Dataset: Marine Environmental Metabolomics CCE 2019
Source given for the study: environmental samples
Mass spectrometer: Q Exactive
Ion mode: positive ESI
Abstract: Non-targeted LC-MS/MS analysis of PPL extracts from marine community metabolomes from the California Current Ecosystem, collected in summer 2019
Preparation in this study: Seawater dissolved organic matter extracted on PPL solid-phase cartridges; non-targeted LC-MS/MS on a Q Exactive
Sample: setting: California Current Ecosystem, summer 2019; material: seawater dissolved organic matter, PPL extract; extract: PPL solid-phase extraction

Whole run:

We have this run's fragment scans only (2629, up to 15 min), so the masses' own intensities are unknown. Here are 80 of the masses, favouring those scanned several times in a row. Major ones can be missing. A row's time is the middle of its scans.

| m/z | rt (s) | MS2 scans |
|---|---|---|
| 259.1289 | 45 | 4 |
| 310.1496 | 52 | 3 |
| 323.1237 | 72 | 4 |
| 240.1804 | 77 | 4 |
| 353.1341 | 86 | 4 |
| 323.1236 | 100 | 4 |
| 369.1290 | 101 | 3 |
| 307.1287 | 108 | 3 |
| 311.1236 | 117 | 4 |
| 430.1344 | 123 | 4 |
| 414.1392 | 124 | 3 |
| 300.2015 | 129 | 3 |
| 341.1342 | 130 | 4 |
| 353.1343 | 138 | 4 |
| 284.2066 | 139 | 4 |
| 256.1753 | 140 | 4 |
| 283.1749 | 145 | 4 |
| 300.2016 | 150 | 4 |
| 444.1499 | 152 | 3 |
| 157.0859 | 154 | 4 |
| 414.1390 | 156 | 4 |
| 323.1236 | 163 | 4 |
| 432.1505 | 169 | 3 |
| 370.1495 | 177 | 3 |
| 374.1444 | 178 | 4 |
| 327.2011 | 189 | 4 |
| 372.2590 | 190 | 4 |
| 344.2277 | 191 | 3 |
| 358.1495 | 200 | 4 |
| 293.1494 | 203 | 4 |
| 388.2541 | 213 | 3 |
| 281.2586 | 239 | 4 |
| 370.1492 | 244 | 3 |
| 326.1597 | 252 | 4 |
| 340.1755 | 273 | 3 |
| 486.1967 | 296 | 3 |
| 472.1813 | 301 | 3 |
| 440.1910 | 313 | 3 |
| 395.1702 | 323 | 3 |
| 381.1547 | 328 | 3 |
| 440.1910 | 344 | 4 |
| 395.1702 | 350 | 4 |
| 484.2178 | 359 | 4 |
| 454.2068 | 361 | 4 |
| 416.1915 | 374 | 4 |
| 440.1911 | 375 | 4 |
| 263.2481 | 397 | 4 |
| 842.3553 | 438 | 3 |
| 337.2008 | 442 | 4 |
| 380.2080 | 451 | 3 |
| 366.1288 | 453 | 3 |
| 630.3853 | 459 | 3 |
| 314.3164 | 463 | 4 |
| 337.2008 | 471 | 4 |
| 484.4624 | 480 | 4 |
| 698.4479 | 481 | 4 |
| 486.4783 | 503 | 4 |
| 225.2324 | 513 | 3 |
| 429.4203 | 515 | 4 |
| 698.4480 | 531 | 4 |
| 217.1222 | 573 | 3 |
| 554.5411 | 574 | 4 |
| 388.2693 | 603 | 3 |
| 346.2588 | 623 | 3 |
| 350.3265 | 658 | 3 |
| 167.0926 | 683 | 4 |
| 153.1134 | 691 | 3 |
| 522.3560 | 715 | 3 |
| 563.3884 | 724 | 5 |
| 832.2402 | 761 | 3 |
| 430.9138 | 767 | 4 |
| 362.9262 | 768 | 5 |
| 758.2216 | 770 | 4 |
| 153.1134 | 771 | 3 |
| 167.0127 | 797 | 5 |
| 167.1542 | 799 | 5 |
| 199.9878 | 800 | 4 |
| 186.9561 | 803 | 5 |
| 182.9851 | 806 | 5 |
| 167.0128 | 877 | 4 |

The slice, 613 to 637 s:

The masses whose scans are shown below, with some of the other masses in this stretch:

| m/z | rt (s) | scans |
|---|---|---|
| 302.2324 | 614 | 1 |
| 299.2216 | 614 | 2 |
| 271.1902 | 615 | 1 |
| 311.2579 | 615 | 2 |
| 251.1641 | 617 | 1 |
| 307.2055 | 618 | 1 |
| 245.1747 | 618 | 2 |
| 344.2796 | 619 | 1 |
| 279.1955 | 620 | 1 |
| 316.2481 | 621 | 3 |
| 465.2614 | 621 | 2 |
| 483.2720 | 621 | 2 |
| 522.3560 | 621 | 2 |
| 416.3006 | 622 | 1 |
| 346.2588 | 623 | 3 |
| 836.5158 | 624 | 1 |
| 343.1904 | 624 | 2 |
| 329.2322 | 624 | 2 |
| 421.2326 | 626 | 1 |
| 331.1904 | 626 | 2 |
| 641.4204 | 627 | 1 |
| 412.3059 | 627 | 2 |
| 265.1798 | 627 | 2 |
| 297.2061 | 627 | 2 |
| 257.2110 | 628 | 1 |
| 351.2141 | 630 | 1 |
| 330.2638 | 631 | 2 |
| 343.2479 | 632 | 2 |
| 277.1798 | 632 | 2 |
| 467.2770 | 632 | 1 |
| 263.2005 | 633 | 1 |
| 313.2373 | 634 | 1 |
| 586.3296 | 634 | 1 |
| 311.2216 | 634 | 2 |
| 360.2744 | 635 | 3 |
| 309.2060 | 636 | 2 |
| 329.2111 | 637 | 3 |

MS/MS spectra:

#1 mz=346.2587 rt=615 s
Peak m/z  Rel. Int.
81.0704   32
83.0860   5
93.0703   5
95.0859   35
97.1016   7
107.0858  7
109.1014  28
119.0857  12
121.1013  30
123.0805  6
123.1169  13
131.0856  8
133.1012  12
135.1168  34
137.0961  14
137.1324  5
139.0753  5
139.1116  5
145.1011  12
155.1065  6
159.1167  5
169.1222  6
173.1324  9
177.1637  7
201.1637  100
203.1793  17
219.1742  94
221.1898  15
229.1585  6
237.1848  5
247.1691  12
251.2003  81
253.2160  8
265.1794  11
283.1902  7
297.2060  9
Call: Likely formula C18H32O5 ([M+NH4]+, ion C18H36NO5+).
Fragment ions:
- 297.2060 C17H29O4+
- 251.2003 C16H27O2+
- 247.1691 C16H23O2+
- 237.1848 C15H25O2+
- 229.1585 C16H21O+
- 221.1898 C15H25O+
- 219.1742 C15H23O+
- 203.1793 C15H23+
- 201.1637 C15H21+
- 177.1637 C13H21+
- 173.1324 C13H17+
- 169.1222 C10H17O2+
- 159.1167 C12H15+
- 155.1065 C9H15O2+
- 145.1011 C11H13+
- 139.1116 C9H15O+
- 139.0753 C8H11O2+
- 137.1324 C10H17+
- 137.0961 C9H13O+
- 135.1168 C10H15+
- 131.0856 C10H11+
- 123.1169 C9H15+
- 123.0805 C8H11O+
- 119.0857 C9H11+
- 109.1014 C8H13+
- 107.0858 C8H11+
- 97.1016 C7H13+
- 95.0859 C7H11+
- 93.0703 C7H9+
- 83.0860 C6H11+
- 81.0704 C6H9+

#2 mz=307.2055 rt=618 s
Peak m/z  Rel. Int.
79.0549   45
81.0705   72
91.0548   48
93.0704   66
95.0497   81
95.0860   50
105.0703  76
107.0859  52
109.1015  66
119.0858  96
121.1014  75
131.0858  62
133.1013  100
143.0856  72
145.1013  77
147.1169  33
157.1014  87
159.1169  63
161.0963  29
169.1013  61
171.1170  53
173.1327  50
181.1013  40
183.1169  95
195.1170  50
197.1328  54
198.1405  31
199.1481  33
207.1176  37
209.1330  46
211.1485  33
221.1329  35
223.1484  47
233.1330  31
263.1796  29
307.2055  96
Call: Ion formula probably C22H27O+.
Fragment ions:
- 307.2055 C22H27O+ precursor
- 263.1796 C20H23+
- 233.1330 C18H17+
- 223.1484 C17H19+
- 221.1329 C17H17+
- 211.1485 C16H19+
- 209.1330 C16H17+
- 207.1176 C16H15+
- 199.1481 C15H19+
- 198.1405 C15H18+•
- 197.1328 C15H17+
- 195.1170 C15H15+
- 183.1169 C14H15+
- 181.1013 C14H13+
- 173.1327 C13H17+
- 171.1170 C13H15+
- 169.1013 C13H13+
- 161.0963 C11H13O+
- 159.1169 C12H15+
- 157.1014 C12H13+
- 147.1169 C11H15+
- 145.1013 C11H13+
- 143.0856 C11H11+
- 131.0858 C10H11+
- 119.0858 C9H11+
- 109.1015 C8H13+
- 107.0859 C8H11+
- 105.0703 C8H9+
- 95.0860 C7H11+
- 95.0497 C6H7O+
- 93.0704 C7H9+
- 91.0548 C7H7+
- 81.0705 C6H9+
- 79.0549 C6H7+

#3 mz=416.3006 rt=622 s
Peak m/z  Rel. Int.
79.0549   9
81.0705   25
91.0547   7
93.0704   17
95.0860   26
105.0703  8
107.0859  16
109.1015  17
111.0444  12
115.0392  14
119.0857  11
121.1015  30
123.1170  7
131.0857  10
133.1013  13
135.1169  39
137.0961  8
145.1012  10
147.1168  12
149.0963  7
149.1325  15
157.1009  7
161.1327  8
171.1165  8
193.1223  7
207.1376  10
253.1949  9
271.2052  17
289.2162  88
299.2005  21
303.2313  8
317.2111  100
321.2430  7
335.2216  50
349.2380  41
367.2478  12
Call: Likely formula C22H38O6 ([M+NH4]+, ion C22H42NO6+).
Fragment ions:
- 349.2380 C21H33O4+
- 321.2430 C20H33O3+
- 317.2111 C20H29O3+
- 299.2005 C20H27O2+
- 289.2162 C19H29O2+
- 253.1949 C19H25+
- 207.1376 C13H19O2+
- 193.1223 C12H17O2+
- 171.1165 C13H15+
- 161.1327 C12H17+
- 157.1009 C12H13+
- 149.1325 C11H17+
- 149.0963 C10H13O+
- 147.1168 C11H15+
- 145.1012 C11H13+
- 137.0961 C9H13O+
- 135.1169 C10H15+
- 131.0857 C10H11+
- 123.1170 C9H15+
- 119.0857 C9H11+
- 115.0392 C5H7O3+
- 111.0444 C6H7O2+
- 109.1015 C8H13+
- 107.0859 C8H11+
- 105.0703 C8H9+
- 95.0860 C7H11+
- 93.0704 C7H9+
- 91.0547 C7H7+
- 81.0705 C6H9+
- 79.0549 C6H7+

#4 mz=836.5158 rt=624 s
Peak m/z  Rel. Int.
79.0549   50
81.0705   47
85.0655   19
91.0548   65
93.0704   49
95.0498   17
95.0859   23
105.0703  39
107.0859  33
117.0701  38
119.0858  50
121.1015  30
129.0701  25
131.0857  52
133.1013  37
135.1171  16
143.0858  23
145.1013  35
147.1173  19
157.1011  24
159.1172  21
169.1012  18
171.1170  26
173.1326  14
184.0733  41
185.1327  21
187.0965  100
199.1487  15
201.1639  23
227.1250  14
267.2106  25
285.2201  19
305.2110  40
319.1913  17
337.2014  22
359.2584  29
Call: Fragments with one fitting formula: 173.1326 C13H17+, 171.1170 C13H15+, 169.1012 C13H13+, 159.1172 C12H15+, 147.1173 C11H15+, 145.1013 C11H13+, 143.0858 C11H11+, 135.1171 C10H15+, 131.0857 C10H11+, 129.0701 C10H9+, 119.0858 C9H11+, 117.0701 C9H9+, 107.0859 C8H11+, 105.0703 C8H9+, 95.0859 C7H11+, 95.0498 C6H7O+, 93.0704 C7H9+, 91.0548 C7H7+, 85.0655 C5H9O+, 81.0705 C6H9+.

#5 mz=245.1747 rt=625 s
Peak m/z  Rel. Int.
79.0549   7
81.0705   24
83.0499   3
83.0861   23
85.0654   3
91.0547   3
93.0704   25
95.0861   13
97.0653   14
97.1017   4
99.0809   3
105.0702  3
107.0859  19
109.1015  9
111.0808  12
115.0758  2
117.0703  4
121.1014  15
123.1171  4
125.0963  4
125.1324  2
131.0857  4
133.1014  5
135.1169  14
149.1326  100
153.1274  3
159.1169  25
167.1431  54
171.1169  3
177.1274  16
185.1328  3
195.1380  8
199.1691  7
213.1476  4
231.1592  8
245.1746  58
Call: The ion is C13H25O4+.
Fragment ions:
- 245.1746 C13H25O4+ precursor
- 231.1592 C12H23O4+
- 199.1691 C12H23O2+
- 195.1380 C12H19O2+
- 177.1274 C12H17O+
- 167.1431 C11H19O+
- 159.1169 C12H15+
- 149.1326 C11H17+
- 135.1169 C10H15+
- 117.0703 C9H9+
- 111.0808 C7H11O+
- 109.1015 C8H13+
- 107.0859 C8H11+
- 97.1017 C7H13+
- 97.0653 C6H9O+
- 95.0861 C7H11+
- 93.0704 C7H9+
- 83.0861 C6H11+
- 81.0705 C6H9+
- 79.0549 C6H7+

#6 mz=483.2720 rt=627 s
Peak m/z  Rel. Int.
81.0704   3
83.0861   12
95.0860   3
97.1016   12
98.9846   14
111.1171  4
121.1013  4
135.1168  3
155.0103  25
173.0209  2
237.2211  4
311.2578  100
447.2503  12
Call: The ion is C22H44O9P+.

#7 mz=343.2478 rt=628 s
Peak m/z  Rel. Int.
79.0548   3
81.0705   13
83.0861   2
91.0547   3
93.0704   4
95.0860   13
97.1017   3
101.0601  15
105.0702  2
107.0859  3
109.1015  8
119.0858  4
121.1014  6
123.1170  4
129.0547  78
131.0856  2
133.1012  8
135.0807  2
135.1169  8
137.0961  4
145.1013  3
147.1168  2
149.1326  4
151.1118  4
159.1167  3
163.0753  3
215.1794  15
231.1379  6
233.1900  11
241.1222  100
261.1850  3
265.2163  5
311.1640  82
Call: Ion formula probably C19H35O5+. This ion alone may not settle the call. Much of the strong signal is not assigned to this ion.

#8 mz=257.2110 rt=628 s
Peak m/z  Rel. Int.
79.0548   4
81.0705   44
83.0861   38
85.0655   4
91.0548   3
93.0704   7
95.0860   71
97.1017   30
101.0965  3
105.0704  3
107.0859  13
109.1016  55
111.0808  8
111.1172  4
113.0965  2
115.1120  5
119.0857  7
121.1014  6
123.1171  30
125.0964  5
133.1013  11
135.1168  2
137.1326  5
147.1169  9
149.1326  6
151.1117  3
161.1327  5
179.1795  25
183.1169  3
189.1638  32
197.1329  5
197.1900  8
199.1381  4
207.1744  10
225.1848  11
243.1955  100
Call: The ion is C15H29O3+.
Fragment ions:
- 243.1955 C14H27O3+
- 225.1848 C14H25O2+
- 207.1744 C14H23O+
- 197.1900 C13H25O+
- 189.1638 C14H21+
- 179.1795 C13H23+
- 161.1327 C12H17+
- 137.1326 C10H17+
- 125.0964 C8H13O+
- 123.1171 C9H15+
- 119.0857 C9H11+
- 115.1120 C7H15O+
- 111.1172 C8H15+
- 111.0808 C7H11O+
- 109.1016 C8H13+
- 107.0859 C8H11+
- 97.1017 C7H13+
- 95.0860 C7H11+
- 93.0704 C7H9+
- 83.0861 C6H11+
- 81.0705 C6H9+
- 79.0548 C6H7+

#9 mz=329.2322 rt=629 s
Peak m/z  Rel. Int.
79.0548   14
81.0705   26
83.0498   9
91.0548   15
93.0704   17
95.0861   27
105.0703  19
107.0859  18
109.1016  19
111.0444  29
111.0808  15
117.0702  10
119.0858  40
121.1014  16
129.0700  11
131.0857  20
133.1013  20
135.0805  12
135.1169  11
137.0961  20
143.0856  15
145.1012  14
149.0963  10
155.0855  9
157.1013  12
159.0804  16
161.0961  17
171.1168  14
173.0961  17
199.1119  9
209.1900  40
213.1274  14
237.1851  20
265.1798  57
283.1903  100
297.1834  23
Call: This mass peaks at the same time as that of scan 1, and the two masses fit one molecule, C18H32O5, as [M+NH4]+ there and [M+H]+ here. The ion is then C18H33O5+.
Ranked candidates for C18H32O5 [M+H]+:
- 0.12 O=C(O)CCCCCCCCCCCC(=O)CCCCC(=O)O (in silico)
- 0.03 O=C(O)CCCCCCCCCCCCCC(=O)CCC(=O)O (in silico)
- 0.85 other
Fragment ions:
- 283.1903 C16H27O4+
- 265.1798 C16H25O3+
- 237.1851 C15H25O2+
- 213.1274 C15H17O+
- 209.1900 C14H25O+
- 173.0961 C12H13O+
- 171.1168 C13H15+
- 161.0961 C11H13O+
- 159.0804 C11H11O+
- 157.1013 C12H13+
- 155.0855 C12H11+
- 149.0963 C10H13O+
- 145.1012 C11H13+
- 143.0856 C11H11+
- 137.0961 C9H13O+
- 135.1169 C10H15+
- 135.0805 C9H11O+
- 131.0857 C10H11+
- 129.0700 C10H9+
- 119.0858 C9H11+
- 117.0702 C9H9+
- 111.0808 C7H11O+
- 111.0444 C6H7O2+
- 109.1016 C8H13+
- 107.0859 C8H11+
- 105.0703 C8H9+
- 95.0861 C7H11+
- 93.0704 C7H9+
- 91.0548 C7H7+
- 83.0498 C5H7O+
- 81.0705 C6H9+
- 79.0548 C6H7+

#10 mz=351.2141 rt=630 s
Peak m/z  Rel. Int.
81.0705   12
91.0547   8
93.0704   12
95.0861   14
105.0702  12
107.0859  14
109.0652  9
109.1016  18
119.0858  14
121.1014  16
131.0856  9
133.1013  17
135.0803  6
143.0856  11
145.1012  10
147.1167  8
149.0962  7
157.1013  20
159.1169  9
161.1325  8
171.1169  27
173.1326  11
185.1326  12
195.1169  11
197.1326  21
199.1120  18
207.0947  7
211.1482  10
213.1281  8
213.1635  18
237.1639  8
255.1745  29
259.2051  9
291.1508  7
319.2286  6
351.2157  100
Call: The ion is C18H32NaO5+. This ion alone may not settle the call.
Fragment ions:
- 351.2157 C18H32NaO5+ precursor
- 255.1745 C18H23O+
- 213.1635 C16H21+
- 213.1281 C15H17O+
- 211.1482 C16H19+
- 197.1326 C15H17+
- 195.1169 C15H15+
- 185.1326 C14H17+
- 173.1326 C13H17+
- 171.1169 C13H15+
- 161.1325 C12H17+
- 159.1169 C12H15+
- 157.1013 C12H13+
- 149.0962 C10H13O+
- 147.1167 C11H15+
- 145.1012 C11H13+
- 143.0856 C11H11+
- 135.0803 C9H11O+
- 131.0856 C10H11+
- 119.0858 C9H11+
- 109.1016 C8H13+
- 109.0652 C7H9O+
- 107.0859 C8H11+
- 105.0702 C8H9+
- 95.0861 C7H11+
- 93.0704 C7H9+
- 91.0547 C7H7+
- 81.0705 C6H9+

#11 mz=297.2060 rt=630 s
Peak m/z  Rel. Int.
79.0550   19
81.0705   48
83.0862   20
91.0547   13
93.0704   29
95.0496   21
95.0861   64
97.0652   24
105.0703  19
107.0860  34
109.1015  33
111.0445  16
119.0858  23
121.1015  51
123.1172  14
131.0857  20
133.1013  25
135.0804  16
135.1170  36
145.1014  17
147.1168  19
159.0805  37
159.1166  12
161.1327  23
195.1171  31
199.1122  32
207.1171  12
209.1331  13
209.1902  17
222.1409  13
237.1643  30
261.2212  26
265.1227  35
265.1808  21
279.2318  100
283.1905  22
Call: The ion is C17H29O4+.
Fragment ions:
- 283.1905 C16H27O4+
- 265.1808 C16H25O3+
- 209.1902 C14H25O+
- 209.1331 C16H17+
- 199.1122 C14H15O+
- 195.1171 C15H15+
- 161.1327 C12H17+
- 159.1166 C12H15+
- 159.0805 C11H11O+
- 147.1168 C11H15+
- 145.1014 C11H13+
- 135.1170 C10H15+
- 135.0804 C9H11O+
- 131.0857 C10H11+
- 123.1172 C9H15+
- 119.0858 C9H11+
- 111.0445 C6H7O2+
- 109.1015 C8H13+
- 107.0860 C8H11+
- 105.0703 C8H9+
- 97.0652 C6H9O+
- 95.0861 C7H11+
- 95.0496 C6H7O+
- 93.0704 C7H9+
- 91.0547 C7H7+
- 83.0862 C6H11+
- 81.0705 C6H9+
- 79.0550 C6H7+

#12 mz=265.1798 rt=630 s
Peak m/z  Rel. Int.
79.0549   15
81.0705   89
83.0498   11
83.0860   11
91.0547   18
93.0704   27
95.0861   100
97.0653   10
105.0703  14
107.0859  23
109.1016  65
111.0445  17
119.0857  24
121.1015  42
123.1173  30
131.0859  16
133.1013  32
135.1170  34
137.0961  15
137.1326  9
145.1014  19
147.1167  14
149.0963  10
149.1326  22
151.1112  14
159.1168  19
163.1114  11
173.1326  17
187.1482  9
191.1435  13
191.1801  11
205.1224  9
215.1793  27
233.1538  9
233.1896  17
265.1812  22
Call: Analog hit: b-Caryophyllene oxide | C=C1CCC2OC2(C)CCC2C1CC2(C)C | [M+H]+ | delta +43.9898 | +CO2. So [M+H]+ of C16H24O3. Treat the relationship as a lead only.
Fragment ions:
- 265.1812 C16H25O3+ precursor
- 205.1224 C13H17O2+
- 159.1168 C12H15+
- 149.1326 C11H17+
- 147.1167 C11H15+
- 145.1014 C11H13+
- 137.1326 C10H17+
- 137.0961 C9H13O+
- 135.1170 C10H15+
- 131.0859 C10H11+
- 123.1173 C9H15+
- 119.0857 C9H11+
- 111.0445 C6H7O2+
- 109.1016 C8H13+
- 107.0859 C8H11+
- 105.0703 C8H9+
- 97.0653 C6H9O+
- 95.0861 C7H11+
- 93.0704 C7H9+
- 91.0547 C7H7+
- 83.0860 C6H11+
- 83.0498 C5H7O+
- 81.0705 C6H9+
- 79.0549 C6H7+

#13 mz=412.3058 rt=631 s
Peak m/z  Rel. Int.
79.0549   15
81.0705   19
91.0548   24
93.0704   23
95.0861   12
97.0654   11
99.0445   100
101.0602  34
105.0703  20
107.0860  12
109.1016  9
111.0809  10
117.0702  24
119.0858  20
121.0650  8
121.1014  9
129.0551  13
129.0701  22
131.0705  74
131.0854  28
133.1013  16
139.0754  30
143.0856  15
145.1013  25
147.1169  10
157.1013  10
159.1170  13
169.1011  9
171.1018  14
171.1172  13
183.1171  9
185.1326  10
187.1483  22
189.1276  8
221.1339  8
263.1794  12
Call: The ion is C23H42NO5+.
Fragment ions:
- 221.1339 C17H17+
- 189.1276 C13H17O+
- 187.1483 C14H19+
- 185.1326 C14H17+
- 183.1171 C14H15+
- 171.1172 C13H15+
- 171.1018 C9H15O3+
- 169.1011 C13H13+
- 159.1170 C12H15+
- 157.1013 C12H13+
- 147.1169 C11H15+
- 145.1013 C11H13+
- 143.0856 C11H11+
- 139.0754 C8H11O2+
- 131.0854 C10H11+
- 131.0705 C6H11O3+
- 129.0701 C10H9+
- 129.0551 C6H9O3+
- 121.0650 C8H9O+
- 119.0858 C9H11+
- 117.0702 C9H9+
- 111.0809 C7H11O+
- 109.1016 C8H13+
- 107.0860 C8H11+
- 105.0703 C8H9+
- 101.0602 C5H9O2+
- 99.0445 C5H7O2+
- 97.0654 C6H9O+
- 95.0861 C7H11+
- 93.0704 C7H9+
- 91.0548 C7H7+
- 81.0705 C6H9+
- 79.0549 C6H7+

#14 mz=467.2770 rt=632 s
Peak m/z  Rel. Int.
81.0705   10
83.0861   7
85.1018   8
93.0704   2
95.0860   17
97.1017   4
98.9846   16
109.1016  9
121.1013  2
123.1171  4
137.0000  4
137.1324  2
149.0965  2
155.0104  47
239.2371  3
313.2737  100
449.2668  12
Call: Ion formula probably C22H44O8P+. Class: Glycerophospholipids.
Fragment ions:
- 449.2668 C22H42O7P+
- 313.2737 C19H37O3+
- 155.0104 C3H8O5P+
- 109.1016 C8H13+
- 98.9846 H4O4P+
- 97.1017 C7H13+
- 95.0860 C7H11+
- 85.1018 C6H13+
- 83.0861 C6H11+
- 81.0705 C6H9+

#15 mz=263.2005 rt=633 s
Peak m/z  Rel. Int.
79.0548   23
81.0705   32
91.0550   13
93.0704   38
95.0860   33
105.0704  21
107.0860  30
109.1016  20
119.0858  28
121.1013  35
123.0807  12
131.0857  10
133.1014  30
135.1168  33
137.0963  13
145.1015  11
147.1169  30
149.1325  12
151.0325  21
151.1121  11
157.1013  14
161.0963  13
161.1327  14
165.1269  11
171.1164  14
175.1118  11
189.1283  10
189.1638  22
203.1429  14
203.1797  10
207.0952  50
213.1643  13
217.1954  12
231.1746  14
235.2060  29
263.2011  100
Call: Mass differences fit CO to 235.2060, CH4O to 231.1746, CH2O2 to 217.1954, C2H4O2 to 203.1797. Fragments with one fitting formula: 161.1327 C12H17+, 161.0963 C11H13O+, 151.1121 C10H15O+, 149.1325 C11H17+, 147.1169 C11H15+, 145.1015 C11H13+, 137.0963 C9H13O+, 135.1168 C10H15+, 131.0857 C10H11+, 123.0807 C8H11O+, 119.0858 C9H11+, 109.1016 C8H13+, 107.0860 C8H11+, 105.0704 C8H9+, 95.0860 C7H11+, 93.0704 C7H9+, 91.0550 C7H7+, 81.0705 C6H9+, 79.0548 C6H7+.

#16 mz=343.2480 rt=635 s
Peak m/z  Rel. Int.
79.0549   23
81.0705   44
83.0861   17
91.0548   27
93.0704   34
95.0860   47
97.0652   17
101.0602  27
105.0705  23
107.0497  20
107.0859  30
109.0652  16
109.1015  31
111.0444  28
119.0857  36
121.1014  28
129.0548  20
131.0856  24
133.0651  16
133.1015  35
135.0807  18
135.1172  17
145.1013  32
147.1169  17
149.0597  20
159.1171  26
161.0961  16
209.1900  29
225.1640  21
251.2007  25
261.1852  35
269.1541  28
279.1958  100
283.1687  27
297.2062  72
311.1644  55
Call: Likely formula C19H34O5 ([M+H]+, ion C19H35O5+).
Fragment ions:
- 297.2062 C17H29O4+
- 279.1958 C17H27O3+
- 261.1852 C17H25O2+
- 251.2007 C16H27O2+
- 225.1640 C17H21+
- 209.1900 C14H25O+
- 161.0961 C11H13O+
- 159.1171 C12H15+
- 149.0597 C9H9O2+
- 147.1169 C11H15+
- 145.1013 C11H13+
- 135.1172 C10H15+
- 135.0807 C9H11O+
- 133.0651 C9H9O+
- 131.0856 C10H11+
- 129.0548 C6H9O3+
- 119.0857 C9H11+
- 111.0444 C6H7O2+
- 109.1015 C8H13+
- 109.0652 C7H9O+
- 107.0859 C8H11+
- 107.0497 C7H7O+
- 105.0705 C8H9+
- 101.0602 C5H9O2+
- 97.0652 C6H9O+
- 95.0860 C7H11+
- 93.0704 C7H9+
- 91.0548 C7H7+
- 83.0861 C6H11+
- 81.0705 C6H9+
- 79.0549 C6H7+

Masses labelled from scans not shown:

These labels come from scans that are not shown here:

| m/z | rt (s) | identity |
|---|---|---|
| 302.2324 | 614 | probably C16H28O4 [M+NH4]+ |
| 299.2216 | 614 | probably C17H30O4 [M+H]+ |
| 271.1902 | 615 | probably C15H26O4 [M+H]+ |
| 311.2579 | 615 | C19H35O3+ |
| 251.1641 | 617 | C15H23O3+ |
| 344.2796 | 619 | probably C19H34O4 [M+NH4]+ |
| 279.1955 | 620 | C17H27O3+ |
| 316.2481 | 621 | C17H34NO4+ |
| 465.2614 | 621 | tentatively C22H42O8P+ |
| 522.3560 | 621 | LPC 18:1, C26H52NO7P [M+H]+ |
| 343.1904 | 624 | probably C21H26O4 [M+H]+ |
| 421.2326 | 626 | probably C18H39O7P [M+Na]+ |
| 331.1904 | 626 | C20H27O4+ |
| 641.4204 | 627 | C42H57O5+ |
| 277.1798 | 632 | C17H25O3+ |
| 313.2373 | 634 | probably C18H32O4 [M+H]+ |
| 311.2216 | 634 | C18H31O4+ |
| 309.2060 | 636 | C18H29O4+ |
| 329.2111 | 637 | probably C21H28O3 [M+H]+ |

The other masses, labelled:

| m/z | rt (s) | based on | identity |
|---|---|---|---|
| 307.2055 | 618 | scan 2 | tentatively C22H27O+ |
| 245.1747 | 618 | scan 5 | C13H25O4+ |
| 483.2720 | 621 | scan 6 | probably C22H44O9P+ |
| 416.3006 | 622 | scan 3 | probably C22H38O6 [M+NH4]+ |
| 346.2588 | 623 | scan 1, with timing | probably [M+NH4]+ of the molecule that gives 329.2322 (C18H32O5) |
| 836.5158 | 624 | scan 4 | unknown |
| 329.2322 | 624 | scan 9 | probably C18H32O5 [M+H]+ |
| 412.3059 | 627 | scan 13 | C23H42NO5+ |
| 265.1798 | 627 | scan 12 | probably C16H24O3 [M+H]+ |
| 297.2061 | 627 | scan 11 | C17H29O4+ |
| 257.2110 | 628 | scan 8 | C15H29O3+ |
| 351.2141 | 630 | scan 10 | probably C18H32NaO5+ |
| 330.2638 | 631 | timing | probably [M+NH4]+ of the molecule that gives 313.2373 (C18H32O4) |
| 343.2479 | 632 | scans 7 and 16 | probably C19H34O5 [M+H]+ |
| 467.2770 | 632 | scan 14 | tentatively C22H44O8P+ |
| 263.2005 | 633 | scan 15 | unknown |
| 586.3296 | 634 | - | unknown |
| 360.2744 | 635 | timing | probably [M+NH4]+ of the molecule that gives 343.2479 (C19H34O5) |

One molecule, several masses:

- At 624 s, 2 masses probably come from one molecule, C18H32O5: 329.2322 [M+H]+ and 346.2588 [M+NH4]+.
- At 632 s, 2 masses probably come from one molecule, C19H34O5: 343.2479 [M+H]+ and 360.2744 [M+NH4]+.
- At 634 s, 2 masses probably come from one molecule, C18H32O4: 313.2373 [M+H]+ and 330.2638 [M+NH4]+.